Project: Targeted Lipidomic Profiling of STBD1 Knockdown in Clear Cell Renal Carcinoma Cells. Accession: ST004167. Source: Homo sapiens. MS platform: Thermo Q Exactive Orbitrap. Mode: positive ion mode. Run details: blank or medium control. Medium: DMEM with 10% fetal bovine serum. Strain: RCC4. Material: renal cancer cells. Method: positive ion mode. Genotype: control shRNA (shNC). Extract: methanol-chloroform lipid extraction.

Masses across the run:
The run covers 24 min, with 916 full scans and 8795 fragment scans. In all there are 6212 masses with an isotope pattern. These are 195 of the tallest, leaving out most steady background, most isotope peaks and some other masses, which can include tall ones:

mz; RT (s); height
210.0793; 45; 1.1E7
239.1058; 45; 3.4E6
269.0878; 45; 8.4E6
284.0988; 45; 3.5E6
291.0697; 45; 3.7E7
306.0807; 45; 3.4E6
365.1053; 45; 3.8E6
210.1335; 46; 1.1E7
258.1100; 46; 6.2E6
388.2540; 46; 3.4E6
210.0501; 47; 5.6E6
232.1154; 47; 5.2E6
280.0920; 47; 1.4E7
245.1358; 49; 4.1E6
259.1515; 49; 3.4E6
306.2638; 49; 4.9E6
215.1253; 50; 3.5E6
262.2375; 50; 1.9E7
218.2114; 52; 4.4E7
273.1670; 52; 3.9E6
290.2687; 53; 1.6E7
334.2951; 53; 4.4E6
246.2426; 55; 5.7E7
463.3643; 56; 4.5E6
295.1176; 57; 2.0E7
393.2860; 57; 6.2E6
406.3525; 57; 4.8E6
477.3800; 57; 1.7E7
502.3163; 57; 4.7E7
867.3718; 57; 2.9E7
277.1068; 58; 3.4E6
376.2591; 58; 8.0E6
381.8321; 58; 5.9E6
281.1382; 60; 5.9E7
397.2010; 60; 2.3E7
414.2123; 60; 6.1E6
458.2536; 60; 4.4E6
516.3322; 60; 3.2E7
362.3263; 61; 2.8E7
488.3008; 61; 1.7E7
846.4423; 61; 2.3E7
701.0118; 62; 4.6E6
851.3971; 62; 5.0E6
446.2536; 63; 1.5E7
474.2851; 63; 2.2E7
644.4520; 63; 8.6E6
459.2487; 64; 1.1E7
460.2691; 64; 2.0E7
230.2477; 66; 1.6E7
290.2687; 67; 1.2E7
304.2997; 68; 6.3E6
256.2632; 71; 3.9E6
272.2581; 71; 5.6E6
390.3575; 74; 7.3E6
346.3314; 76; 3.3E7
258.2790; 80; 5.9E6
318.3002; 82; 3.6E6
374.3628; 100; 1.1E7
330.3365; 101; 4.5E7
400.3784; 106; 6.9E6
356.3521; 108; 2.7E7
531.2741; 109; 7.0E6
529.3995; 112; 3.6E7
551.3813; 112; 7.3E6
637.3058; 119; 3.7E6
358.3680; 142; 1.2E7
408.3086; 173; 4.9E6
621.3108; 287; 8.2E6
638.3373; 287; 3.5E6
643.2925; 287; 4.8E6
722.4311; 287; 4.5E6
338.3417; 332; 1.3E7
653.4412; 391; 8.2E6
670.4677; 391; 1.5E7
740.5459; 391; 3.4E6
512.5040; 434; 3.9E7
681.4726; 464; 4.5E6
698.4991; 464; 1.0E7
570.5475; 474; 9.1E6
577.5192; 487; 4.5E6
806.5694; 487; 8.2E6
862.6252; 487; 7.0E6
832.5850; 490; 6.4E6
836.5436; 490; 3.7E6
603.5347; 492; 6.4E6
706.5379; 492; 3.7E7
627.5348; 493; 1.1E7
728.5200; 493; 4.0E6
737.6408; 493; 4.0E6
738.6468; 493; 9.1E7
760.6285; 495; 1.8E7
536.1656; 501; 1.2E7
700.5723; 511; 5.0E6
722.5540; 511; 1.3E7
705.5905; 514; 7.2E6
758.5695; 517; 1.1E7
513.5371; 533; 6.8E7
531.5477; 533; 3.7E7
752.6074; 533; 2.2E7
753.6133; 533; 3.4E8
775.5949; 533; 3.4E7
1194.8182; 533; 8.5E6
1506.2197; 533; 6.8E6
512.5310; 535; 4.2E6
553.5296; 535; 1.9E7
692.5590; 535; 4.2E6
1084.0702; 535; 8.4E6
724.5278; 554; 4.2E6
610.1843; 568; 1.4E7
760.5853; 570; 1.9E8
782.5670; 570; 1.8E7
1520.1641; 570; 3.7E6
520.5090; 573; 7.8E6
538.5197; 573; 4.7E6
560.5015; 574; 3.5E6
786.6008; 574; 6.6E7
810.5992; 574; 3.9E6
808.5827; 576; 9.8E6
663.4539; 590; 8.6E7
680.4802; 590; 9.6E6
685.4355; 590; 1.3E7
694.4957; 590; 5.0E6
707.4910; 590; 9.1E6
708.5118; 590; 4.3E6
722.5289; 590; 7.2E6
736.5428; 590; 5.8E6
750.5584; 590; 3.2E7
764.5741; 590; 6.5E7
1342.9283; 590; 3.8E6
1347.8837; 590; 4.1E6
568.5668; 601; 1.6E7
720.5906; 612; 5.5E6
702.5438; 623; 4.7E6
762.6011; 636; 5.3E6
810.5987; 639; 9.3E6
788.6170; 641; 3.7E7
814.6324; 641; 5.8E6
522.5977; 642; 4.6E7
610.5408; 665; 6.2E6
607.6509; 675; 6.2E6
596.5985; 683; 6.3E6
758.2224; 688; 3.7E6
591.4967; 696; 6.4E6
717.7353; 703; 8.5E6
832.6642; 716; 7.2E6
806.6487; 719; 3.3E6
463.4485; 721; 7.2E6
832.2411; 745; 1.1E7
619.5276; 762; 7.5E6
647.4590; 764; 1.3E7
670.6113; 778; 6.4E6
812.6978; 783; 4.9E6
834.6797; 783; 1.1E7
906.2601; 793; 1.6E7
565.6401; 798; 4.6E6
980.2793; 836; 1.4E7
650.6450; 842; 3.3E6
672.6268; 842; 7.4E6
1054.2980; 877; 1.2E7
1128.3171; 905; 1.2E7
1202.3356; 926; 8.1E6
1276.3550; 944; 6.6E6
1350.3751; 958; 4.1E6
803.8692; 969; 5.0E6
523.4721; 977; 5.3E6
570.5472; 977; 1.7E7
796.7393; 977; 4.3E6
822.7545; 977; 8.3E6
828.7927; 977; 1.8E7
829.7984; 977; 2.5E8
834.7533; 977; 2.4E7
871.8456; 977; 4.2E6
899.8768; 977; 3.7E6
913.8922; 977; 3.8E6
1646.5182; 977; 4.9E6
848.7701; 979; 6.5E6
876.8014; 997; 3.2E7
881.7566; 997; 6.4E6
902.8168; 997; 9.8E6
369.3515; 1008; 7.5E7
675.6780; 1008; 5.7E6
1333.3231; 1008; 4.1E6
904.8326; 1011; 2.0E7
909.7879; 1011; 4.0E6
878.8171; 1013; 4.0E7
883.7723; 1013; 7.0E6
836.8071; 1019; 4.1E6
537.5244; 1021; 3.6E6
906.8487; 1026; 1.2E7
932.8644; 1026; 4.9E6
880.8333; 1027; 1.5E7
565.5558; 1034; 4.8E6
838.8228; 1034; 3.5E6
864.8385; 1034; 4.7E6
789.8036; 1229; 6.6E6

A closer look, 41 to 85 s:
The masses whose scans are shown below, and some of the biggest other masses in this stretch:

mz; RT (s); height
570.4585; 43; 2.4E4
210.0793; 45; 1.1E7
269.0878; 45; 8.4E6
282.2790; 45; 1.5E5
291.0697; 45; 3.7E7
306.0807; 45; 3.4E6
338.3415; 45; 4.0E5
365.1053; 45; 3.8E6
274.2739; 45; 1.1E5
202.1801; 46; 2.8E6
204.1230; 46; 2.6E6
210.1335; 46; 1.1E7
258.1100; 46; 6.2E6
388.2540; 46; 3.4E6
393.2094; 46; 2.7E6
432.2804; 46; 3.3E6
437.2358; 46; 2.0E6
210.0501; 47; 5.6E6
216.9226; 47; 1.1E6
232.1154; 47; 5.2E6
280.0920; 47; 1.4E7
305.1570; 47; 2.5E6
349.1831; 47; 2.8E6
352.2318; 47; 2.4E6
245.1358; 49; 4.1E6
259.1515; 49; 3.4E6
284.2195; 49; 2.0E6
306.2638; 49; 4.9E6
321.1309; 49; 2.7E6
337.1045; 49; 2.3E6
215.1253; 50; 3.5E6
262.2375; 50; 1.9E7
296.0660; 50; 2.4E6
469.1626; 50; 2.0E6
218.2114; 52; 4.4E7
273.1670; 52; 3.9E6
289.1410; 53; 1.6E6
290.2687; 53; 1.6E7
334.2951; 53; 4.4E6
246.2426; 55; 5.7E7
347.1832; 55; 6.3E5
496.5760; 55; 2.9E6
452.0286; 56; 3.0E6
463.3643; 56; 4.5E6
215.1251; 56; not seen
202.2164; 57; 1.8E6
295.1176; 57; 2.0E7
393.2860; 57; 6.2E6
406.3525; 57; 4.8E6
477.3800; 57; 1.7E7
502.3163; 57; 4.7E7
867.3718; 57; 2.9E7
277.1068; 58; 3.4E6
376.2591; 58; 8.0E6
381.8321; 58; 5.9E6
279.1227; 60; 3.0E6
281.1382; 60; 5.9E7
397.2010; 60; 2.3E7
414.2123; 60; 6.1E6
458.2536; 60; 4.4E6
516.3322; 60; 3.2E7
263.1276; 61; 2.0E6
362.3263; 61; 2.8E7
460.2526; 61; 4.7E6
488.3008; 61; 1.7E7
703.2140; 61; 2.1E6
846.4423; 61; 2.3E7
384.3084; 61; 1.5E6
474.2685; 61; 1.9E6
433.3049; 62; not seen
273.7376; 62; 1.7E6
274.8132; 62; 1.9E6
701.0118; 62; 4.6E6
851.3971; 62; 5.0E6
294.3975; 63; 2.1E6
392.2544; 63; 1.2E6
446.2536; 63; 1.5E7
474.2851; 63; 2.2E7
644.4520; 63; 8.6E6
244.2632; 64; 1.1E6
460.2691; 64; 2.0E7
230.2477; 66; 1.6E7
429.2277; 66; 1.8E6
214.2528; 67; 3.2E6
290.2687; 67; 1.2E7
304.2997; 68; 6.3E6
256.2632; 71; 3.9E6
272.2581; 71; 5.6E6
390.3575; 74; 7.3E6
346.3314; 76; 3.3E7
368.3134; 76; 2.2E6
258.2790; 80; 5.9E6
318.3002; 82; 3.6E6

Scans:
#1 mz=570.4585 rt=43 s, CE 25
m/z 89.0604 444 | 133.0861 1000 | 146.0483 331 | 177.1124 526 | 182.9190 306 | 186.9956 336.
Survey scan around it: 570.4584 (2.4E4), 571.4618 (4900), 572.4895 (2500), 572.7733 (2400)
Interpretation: C29H64NO9+; most likely C29H60O9 as [M+NH4]+. No structure assigned. Class: Organooxygen compounds.
Fragment ions:
- 89.0604 C4H9O2+
- 133.0861 C6H13O3+
- 177.1124 C8H17O4+

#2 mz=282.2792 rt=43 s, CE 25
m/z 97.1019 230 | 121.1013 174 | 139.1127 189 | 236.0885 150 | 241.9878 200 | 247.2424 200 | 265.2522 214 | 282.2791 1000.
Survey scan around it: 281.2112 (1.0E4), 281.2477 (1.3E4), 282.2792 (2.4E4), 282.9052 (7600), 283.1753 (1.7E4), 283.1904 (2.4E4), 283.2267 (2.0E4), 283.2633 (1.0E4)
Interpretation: Ion formula C18H36NO+; adduct and structure open.
Fragment ions:
- 97.1019 C7H13+
- 121.1013 C9H13+
- 139.1127 C9H15O+
- 247.2424 C18H31+ loss of H2O + NH3
- 282.2791 C18H36NO+ (precursor)

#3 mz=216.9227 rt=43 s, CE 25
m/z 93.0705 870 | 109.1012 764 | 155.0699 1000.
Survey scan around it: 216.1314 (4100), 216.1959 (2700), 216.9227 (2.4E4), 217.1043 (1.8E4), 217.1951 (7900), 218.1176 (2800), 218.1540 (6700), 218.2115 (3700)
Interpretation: Probably not a sample metabolite as such: salt cluster ion, C2H2O4ClNa4+. A better scan would help confirm this. The spectrum may be mixed.

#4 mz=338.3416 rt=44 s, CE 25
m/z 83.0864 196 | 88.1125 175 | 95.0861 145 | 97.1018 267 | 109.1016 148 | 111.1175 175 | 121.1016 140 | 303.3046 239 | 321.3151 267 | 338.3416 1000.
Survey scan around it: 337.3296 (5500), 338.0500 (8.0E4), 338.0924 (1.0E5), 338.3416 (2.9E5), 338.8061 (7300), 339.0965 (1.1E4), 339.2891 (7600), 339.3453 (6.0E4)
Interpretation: Lipid FA 22:1 amide (C22H43NO, [M+H]+); chains and positions are not fixed.
Fragment ions:
- 83.0864 C6H11+
- 88.1125 C5H14N+
- 95.0861 C7H11+
- 97.1018 C7H13+
- 109.1016 C8H13+
- 111.1175 C8H15+
- 121.1016 C9H13+
- 338.3416 C22H44NO+ (precursor)

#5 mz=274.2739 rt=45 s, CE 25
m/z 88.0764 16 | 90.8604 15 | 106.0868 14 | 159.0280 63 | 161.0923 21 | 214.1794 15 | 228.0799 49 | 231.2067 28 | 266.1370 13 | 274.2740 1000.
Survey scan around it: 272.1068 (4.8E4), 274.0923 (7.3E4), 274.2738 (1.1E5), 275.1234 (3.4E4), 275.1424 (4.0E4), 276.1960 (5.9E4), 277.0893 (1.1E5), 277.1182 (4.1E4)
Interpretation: Ion formula probably C16H36NO2+. A better scan would help confirm this.

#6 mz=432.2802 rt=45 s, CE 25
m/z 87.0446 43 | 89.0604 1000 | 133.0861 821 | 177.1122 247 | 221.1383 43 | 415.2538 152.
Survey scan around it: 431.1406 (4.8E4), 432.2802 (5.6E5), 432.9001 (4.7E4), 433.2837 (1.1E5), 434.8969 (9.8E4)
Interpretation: [M+NH4]+ of C18H38O10, probably Nonaethylene glycol, OCCOCCOCCOCCOCCOCCOCCOCCOCCO. Class: Organooxygen compounds.
Ranked candidates for C18H38O10 [M+NH4]+:
- Nonaethylene glycol, OCCOCCOCCOCCOCCOCCOCCOCCOCCO: 0.88
- none of these: 0.12
Fragment ions:
- 87.0446 C4H7O2+
- 89.0604 C4H9O2+
- 133.0861 C6H13O3+
- 177.1122 C8H17O4+

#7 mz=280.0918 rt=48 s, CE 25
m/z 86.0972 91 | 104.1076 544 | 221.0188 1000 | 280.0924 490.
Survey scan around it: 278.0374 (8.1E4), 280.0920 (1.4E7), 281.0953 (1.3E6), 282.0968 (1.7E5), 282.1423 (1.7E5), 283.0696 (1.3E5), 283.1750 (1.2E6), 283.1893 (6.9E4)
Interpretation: [M+Na]+ of C8H20NO6P: Glycero-3-phosphocholine, C[N+](C)(C)CCOP(=O)([O-])OCC(O)CO. Class: Glycerophospholipids.
Ranked candidates for C8H20NO6P [M+Na]+:
- Glycero-3-phosphocholine, C[N+](C)(C)CCOP(=O)([O-])OCC(O)CO: 0.98
- none of these: 0.02
Fragment ions:
- 86.0972 C5H12N+
- 104.1076 C5H14NO+ choline
- 221.0188 C5H11NaO6P+ loss of C3H9N
- 280.0924 C8H20NNaO6P+ (precursor)

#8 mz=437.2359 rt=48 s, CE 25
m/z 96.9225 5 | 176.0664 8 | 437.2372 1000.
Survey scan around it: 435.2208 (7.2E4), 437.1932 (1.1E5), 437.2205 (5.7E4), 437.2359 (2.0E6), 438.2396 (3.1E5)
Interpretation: Appears at about the same time as scan 6, and together they fit one molecule, C18H38O10, as [M+NH4]+ there and [M+Na]+ here. That would make the ion C18H38NaO10+.

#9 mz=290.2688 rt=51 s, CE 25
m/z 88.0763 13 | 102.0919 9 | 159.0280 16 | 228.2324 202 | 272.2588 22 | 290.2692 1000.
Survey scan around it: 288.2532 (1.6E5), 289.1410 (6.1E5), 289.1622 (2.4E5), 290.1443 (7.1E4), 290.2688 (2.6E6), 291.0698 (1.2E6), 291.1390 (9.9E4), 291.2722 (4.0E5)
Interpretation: C16H36NO3+; most likely C16H35NO3 as [M+H]+. No structure assigned.
Ranked candidates for C16H35NO3 [M+H]+:
- N,N-bis(2-hydroxyethyl)dodecan-1-amine oxide, CCCCCCCCCCCC[N+]([O-])(CCO)CCO: 0.23
- 2-[decyl-[2-(2-hydroxyethoxy)ethyl]amino]ethanol, CCCCCCCCCCN(CCO)CCOCCO: 0.21
- 1-[bis(2-hydroxyethyl)amino]dodecan-2-ol, CCCCCCCCCCC(O)CN(CCO)CCO: 0.05
- none of these: 0.51
Fragment ions:
- 88.0763 C4H10NO+
- 102.0919 C5H12NO+
- 228.2324 C14H30NO+ loss of C2H6O2
- 272.2588 C16H34NO2+ loss of H2O
- 290.2692 C16H36NO3+ (precursor)

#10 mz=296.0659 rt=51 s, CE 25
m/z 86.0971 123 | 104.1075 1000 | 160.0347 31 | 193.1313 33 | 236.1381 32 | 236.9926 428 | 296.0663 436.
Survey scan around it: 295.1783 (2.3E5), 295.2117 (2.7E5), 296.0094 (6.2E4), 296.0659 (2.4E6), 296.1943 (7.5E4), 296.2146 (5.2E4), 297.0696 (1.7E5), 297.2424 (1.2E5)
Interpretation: [M+K]+ of C8H20NO6P: Glycero-3-phosphocholine, C[N+](C)(C)CCOP(=O)([O-])OCC(O)CO.
Ranked candidates for C8H20NO6P [M+K]+:
- Glycero-3-phosphocholine, C[N+](C)(C)CCOP(=O)([O-])OCC(O)CO: 0.95
- none of these: 0.05
Fragment ions:
- 86.0971 C5H12N+
- 104.1075 C5H14NO+ choline
- 296.0663 C8H20KNO6P+ (precursor)

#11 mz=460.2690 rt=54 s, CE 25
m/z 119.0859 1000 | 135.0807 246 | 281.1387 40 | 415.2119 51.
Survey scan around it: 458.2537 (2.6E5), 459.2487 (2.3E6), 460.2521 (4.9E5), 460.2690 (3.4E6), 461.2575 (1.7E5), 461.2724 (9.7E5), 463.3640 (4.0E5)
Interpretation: By mass alone: 135.0807 C9H11O+, 119.0859 C9H11+.

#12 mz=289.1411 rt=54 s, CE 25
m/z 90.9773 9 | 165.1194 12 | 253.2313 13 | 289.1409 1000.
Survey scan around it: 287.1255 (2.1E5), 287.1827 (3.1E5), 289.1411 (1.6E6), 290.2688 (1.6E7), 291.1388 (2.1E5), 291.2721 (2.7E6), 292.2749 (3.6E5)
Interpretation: Ion formula C12H26KO5+; adduct and structure open. This ion alone may not settle the call.

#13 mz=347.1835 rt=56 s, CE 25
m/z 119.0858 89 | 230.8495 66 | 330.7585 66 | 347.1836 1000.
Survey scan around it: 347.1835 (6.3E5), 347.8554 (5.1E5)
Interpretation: Ion formula probably C15H32KO6+. This ion alone may not settle the call.

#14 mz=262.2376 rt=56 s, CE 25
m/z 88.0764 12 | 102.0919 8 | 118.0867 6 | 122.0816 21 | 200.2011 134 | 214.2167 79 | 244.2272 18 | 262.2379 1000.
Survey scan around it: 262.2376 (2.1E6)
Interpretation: Tentatively 2-[2-(2-hydroxyethoxy)ethyl-octylamino]ethanol, CCCCCCCCN(CCO)CCOCCO (C14H31NO3, [M+H]+). Class: Organonitrogen compounds. A better scan would help confirm this.
Ranked candidates for C14H31NO3 [M+H]+:
- 2-[2-(2-hydroxyethoxy)ethyl-octylamino]ethanol, CCCCCCCCN(CCO)CCOCCO: 0.62
- none of these: 0.38
Fragment ions:
- 88.0764 C4H10NO+
- 102.0919 C5H12NO+
- 118.0867 C5H12NO2+
- 122.0816 C4H12NO3+
- 200.2011 C12H26NO+ loss of C2H6O2
- 214.2167 C13H28NO+ loss of CH4O2
- 262.2379 C14H32NO3+ (precursor)

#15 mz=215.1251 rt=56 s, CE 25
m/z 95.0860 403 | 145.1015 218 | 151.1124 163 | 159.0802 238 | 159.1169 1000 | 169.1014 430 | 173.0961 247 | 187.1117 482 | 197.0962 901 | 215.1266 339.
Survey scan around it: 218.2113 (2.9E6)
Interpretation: No confident match or formula.

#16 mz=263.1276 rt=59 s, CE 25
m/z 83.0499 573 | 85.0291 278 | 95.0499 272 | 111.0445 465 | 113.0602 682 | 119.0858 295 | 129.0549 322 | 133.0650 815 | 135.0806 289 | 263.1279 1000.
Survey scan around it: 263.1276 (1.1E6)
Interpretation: Ion formula C15H19O4+; adduct and structure open.
Fragment ions:
- 83.0499 C5H7O+
- 85.0291 C4H5O2+
- 95.0499 C6H7O+
- 111.0445 C6H7O2+
- 113.0602 C6H9O2+
- 119.0858 C9H11+
- 129.0549 C6H9O3+
- 133.0650 C9H9O+
- 135.0806 C9H11O+
- 263.1279 C15H19O4+ (precursor)

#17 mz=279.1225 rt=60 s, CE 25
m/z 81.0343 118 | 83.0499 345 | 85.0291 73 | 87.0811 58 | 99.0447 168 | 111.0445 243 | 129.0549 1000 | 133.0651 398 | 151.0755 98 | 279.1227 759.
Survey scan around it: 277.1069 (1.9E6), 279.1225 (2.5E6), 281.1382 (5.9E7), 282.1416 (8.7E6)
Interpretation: Ion formula C15H19O5+; adduct and structure open.
Fragment ions:
- 81.0343 C5H5O+
- 83.0499 C5H7O+
- 85.0291 C4H5O2+
- 87.0811 C5H11O+
- 99.0447 C5H7O2+
- 111.0445 C6H7O2+
- 129.0549 C6H9O3+
- 133.0651 C9H9O+
- 151.0755 C9H11O2+
- 279.1227 C15H19O5+ (precursor)

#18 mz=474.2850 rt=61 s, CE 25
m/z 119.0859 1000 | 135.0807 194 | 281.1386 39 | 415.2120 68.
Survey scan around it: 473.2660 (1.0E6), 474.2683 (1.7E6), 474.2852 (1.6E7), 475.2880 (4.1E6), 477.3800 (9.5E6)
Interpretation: Ion formula C27H40NO6+; adduct and structure open.
Fragment ions:
- 119.0859 C9H11+
- 135.0807 C9H11O+

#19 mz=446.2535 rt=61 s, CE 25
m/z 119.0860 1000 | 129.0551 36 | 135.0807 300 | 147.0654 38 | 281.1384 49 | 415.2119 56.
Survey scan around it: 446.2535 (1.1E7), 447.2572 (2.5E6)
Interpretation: C25H36NO6+; most likely C25H32O6 as [M+NH4]+. No structure assigned.
Ranked candidates for C25H32O6 [M+NH4]+:
- Cc1ccc(C2OC(C(O)CO)C3OC(c4ccc(C)c(C)c4)OC(C)C3O2)cc1C: 0.13
- Cc1ccc(C2OC3COC(c4ccc(C(C)C)cc4)OC3C(C(O)CO)O2)cc1C: 0.09
- Cc1ccc(C2OCC3OC(c4ccc(C(C)C)cc4)OC(C(O)CO)C3O2)cc1C: 0.05
- none of these: 0.73
Fragment ions:
- 119.0860 C9H11+
- 135.0807 C9H11O+

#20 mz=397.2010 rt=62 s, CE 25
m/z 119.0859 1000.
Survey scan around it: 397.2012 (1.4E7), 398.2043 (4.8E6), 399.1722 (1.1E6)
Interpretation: Ion formula C24H29O5+; adduct and structure open.
Fragment ions:
- 119.0859 C9H11+

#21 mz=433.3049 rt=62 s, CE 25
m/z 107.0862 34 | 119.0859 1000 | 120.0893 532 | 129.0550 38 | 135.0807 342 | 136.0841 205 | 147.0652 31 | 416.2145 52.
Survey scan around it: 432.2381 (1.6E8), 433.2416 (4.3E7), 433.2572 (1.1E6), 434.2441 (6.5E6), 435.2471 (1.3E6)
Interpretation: By mass alone: 135.0807 C9H11O+, 119.0859 C9H11+.

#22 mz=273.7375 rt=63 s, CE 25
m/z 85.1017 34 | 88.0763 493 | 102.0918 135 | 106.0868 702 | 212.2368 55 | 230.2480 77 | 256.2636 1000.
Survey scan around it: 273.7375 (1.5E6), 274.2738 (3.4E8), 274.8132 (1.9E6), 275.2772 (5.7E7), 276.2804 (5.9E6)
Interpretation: Not annotated.

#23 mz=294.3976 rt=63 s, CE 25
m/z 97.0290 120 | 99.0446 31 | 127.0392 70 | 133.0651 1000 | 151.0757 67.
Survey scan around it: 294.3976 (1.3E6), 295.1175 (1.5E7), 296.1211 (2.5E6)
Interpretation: Unassigned.

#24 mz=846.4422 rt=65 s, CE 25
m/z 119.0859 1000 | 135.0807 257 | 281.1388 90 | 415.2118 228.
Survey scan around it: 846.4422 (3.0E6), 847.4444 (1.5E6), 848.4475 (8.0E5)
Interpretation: By mass alone: 135.0807 C9H11O+, 119.0859 C9H11+.

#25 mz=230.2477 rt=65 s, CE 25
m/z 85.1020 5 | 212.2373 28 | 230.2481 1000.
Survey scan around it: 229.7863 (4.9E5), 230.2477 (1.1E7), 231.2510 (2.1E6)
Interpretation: Ion formula C14H32NO+; adduct and structure open. A better scan would help confirm this.

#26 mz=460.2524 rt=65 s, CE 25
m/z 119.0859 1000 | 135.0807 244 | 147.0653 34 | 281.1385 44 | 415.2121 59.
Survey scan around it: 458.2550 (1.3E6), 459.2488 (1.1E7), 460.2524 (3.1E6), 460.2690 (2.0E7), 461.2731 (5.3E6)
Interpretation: By mass alone: 135.0807 C9H11O+, 119.0859 C9H11+. The spectrum may be mixed.

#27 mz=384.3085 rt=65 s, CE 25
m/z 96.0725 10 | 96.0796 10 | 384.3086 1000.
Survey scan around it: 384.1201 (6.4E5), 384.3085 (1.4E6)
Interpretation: Ion formula C20H43NNaO4+; adduct and structure open. This ion alone may not settle the call.

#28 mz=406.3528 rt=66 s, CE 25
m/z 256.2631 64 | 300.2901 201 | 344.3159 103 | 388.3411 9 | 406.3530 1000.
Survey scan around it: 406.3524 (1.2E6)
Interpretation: Ion formula probably C22H48NO5+.

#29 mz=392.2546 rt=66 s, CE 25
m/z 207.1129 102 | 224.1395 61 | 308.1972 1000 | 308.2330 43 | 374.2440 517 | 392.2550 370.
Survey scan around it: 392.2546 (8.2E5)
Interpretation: C21H34N3O4+; most likely C21H33N3O4 as [M+H]+. No structure assigned.

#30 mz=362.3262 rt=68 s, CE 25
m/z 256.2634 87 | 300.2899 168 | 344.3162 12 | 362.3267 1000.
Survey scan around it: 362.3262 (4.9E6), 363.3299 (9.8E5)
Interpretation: Ion formula C20H44NO4+; adduct and structure open.

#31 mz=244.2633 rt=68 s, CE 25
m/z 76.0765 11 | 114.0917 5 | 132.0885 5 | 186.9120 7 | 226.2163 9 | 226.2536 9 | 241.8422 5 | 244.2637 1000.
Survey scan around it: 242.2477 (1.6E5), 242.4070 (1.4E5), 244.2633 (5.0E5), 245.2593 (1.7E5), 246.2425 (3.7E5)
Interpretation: Ion formula probably C15H34NO+. A better scan would help confirm this.

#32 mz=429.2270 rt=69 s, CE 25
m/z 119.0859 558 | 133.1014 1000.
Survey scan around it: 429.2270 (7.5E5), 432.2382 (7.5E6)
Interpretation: Appears at about the same time as scan 19, and together they fit one molecule, C25H32O6, as [M+NH4]+ there and [M+H]+ here. The ion is then C25H33O6+.
Fragment ions:
- 119.0859 C9H11+
- 133.1014 C10H13+

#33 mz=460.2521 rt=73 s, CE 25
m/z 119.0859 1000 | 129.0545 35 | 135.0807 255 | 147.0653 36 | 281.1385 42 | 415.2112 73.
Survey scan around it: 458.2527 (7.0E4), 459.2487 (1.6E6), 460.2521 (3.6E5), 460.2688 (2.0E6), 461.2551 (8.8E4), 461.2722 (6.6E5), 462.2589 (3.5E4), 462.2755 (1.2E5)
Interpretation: By mass alone: 135.0807 C9H11O+, 119.0859 C9H11+. The spectrum may be mixed.

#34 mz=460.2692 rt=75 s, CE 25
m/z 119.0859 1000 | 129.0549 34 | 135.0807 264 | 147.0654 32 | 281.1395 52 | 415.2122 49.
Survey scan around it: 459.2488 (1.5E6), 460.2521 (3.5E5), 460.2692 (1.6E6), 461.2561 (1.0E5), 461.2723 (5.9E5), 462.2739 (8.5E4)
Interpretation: Candidate ion formulas, none certain: C26H38NO6+ 0.87. Assuming C26H38NO6+: fragment formulas: 415.2122 C24H31O6+, 281.1395 C15H21O5+, 135.0807 C9H11O+, 119.0859 C9H11+.

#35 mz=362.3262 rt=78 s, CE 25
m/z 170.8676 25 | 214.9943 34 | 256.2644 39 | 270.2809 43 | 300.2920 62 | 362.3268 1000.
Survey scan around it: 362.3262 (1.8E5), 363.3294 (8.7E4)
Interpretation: Ion formula probably C20H44NO4+.
Ranked candidates for C20H43NO4 [M+H]+:
- CCCCCCCCCCCCN(CCOCCO)CCOCCO: 0.12
- none of these: 0.88
Fragment ions:
- 256.2644 C16H34NO+
- 270.2809 C17H36NO+ loss of C3H8O3
- 300.2920 C18H38NO2+ loss of C2H6O2
- 362.3268 C20H44NO4+ (precursor)

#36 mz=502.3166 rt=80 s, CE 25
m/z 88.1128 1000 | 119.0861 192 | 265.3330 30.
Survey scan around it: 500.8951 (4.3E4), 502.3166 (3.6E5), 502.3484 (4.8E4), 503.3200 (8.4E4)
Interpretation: Candidate ion formulas, none certain: C29H44NO6+ 0.84. By mass alone: 119.0861 C9H11+, 88.1128 C5H14N+.

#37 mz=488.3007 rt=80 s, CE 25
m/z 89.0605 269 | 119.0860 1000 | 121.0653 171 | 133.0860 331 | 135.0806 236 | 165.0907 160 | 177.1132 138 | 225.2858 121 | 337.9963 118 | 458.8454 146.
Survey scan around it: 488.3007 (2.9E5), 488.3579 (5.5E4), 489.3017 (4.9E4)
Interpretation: Ion formula C28H42NO6+; adduct and structure open. A better scan would help confirm this.
Fragment ions:
- 119.0860 C9H11+
- 121.0653 C8H9O+
- 135.0806 C9H11O+

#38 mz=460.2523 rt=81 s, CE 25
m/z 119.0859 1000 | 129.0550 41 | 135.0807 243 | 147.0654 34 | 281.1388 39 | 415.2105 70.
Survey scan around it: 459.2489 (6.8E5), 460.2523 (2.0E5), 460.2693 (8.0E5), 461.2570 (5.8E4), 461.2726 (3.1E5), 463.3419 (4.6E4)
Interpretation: By mass alone: 135.0807 C9H11O+, 119.0859 C9H11+. The spectrum may be mixed.

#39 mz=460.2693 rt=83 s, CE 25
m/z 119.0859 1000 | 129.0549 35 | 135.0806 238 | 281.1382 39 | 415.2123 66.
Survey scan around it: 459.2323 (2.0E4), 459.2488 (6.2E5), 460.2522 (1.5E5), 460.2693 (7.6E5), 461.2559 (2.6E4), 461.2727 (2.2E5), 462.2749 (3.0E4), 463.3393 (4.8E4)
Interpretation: Candidate ion formulas, none certain: C26H38NO6+ 0.89. Assuming C26H38NO6+: peaks explained: 415.2123 C24H31O6+, 135.0806 C9H11O+, 119.0859 C9H11+.

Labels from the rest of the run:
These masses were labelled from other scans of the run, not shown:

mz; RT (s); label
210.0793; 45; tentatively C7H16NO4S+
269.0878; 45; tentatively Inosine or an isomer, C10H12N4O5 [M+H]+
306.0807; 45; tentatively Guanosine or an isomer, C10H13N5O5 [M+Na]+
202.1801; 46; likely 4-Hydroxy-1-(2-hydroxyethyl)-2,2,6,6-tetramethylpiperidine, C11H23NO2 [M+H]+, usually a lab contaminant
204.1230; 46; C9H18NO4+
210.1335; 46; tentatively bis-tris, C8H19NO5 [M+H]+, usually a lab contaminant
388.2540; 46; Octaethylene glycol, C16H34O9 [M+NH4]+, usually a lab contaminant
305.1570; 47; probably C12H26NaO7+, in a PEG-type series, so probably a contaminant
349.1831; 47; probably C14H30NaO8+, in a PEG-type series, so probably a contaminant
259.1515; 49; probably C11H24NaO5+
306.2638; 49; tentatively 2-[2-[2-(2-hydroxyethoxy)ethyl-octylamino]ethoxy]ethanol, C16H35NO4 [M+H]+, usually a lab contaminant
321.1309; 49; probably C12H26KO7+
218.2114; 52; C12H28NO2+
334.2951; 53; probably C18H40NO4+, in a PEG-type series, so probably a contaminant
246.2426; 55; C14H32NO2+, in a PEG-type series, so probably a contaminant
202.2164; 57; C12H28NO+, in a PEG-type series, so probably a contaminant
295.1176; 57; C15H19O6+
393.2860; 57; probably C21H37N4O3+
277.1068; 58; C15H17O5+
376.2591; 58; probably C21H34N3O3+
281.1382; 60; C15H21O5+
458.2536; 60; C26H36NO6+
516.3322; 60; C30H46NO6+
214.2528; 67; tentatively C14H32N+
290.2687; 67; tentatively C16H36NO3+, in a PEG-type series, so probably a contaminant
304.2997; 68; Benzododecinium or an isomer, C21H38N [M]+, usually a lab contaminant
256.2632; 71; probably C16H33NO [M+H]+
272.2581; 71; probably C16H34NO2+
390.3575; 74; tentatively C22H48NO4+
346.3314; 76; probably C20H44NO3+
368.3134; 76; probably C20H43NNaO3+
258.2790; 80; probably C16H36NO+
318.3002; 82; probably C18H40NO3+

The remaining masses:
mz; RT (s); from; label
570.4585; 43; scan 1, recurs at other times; probably C29H60O9 [M+NH4]+ (perhaps background, or a peak's tail)
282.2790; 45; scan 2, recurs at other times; C18H36NO+ (perhaps background, or a peak's tail)
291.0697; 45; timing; probably [M+Na]+ of the molecule that gives 269.0878 (tentatively Inosine or an isomer)
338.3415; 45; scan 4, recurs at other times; FA 22:1 amide, C22H43NO [M+H]+, usually a lab contaminant (perhaps background, or a peak's tail)
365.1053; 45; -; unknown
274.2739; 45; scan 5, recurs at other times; tentatively C16H36NO2+ (perhaps background, or a peak's tail)
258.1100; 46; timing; probably [M+H]+ of the molecule that gives 280.0920 (Glycero-3-phosphocholine)
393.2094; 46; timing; probably [M+Na]+ of the molecule that gives 388.2540 (Octaethylene glycol), usually a lab contaminant
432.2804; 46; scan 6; likely Nonaethylene glycol, C18H38O10 [M+NH4]+, usually a lab contaminant
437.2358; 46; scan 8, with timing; probably [M+Na]+ of the molecule that gives 432.2804 (likely Nonaethylene glycol), usually a lab contaminant
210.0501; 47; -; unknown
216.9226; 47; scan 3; probably a salt cluster ion
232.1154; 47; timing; probably [M+Na]+ of the molecule that gives 210.1335 (tentatively bis-tris), usually a lab contaminant
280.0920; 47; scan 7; Glycero-3-phosphocholine, C8H20NO6P [M+Na]+
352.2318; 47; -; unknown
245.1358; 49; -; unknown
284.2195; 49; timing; probably [M+Na]+ of the molecule that gives 262.2375 (C14H31NO3), usually a lab contaminant
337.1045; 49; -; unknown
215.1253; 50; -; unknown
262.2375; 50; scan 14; tentatively 2-[2-(2-hydroxyethoxy)ethyl-octylamino]ethanol, C14H31NO3 [M+H]+, usually a lab contaminant
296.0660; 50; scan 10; Glycero-3-phosphocholine, C8H20NO6P [M+K]+
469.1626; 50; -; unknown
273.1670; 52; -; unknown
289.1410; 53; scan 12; probably C12H26KO5+
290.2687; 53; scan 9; probably C16H35NO3 [M+H]+, in a PEG-type series, so probably a contaminant
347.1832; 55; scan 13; tentatively C15H32KO6+
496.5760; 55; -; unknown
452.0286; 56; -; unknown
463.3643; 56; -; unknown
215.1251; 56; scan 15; unknown
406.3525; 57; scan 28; tentatively C22H48NO5+
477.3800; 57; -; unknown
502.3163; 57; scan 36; unknown
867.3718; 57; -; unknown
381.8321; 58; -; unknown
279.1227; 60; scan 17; C15H19O5+
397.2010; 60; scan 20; C24H29O5+
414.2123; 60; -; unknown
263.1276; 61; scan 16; C15H19O4+
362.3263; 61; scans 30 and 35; probably C20H44NO4+
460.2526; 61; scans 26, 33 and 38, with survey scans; probably an isotope peak of 458.2536
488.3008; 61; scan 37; probably C28H42NO6+
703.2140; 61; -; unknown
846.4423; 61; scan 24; unknown
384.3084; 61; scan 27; probably C20H43NNaO4+
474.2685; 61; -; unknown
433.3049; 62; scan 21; unknown
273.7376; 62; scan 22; unknown
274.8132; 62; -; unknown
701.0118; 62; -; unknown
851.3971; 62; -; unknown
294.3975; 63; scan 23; unknown
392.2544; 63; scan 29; probably C21H33N3O4 [M+H]+
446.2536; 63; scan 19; probably C25H32O6 [M+NH4]+
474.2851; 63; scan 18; C27H40NO6+
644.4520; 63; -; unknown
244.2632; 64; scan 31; tentatively C15H34NO+
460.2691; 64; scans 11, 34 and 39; unknown
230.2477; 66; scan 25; probably C14H32NO+
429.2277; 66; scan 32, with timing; probably [M+H]+ of the molecule that gives 446.2536 (C25H32O6)

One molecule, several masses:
- At 45 s, 2 masses probably come from one molecule, tentatively Inosine or an isomer (C10H12N4O5): 269.0878 [M+H]+ and 291.0697 [M+Na]+.
- At 46 s, 2 masses probably come from one molecule, likely Nonaethylene glycol (C18H38O10), usually a lab contaminant: 432.2804 [M+NH4]+ and 437.2358 [M+Na]+.
- At 46 s, 2 masses probably come from one molecule, Octaethylene glycol (C16H34O9), usually a lab contaminant: 388.2540 [M+NH4]+ and 393.2094 [M+Na]+.
- At 46 s, 2 masses probably come from one molecule, tentatively bis-tris (C8H19NO5), usually a lab contaminant: 210.1335 [M+H]+ and 232.1154 [M+Na]+.
- At 47 s, 2 masses probably come from one molecule, Glycero-3-phosphocholine (C8H20NO6P): 280.0920 [M+Na]+ and 258.1100 [M+H]+.
- At 50 s, 2 masses probably come from one molecule, tentatively 2-[2-(2-hydroxyethoxy)ethyl-octylamino]ethanol (C14H31NO3), usually a lab contaminant: 262.2375 [M+H]+ and 284.2195 [M+Na]+.
- At 63 s, 2 masses probably come from one molecule, C25H32O6: 446.2536 [M+NH4]+ and 429.2277 [M+H]+.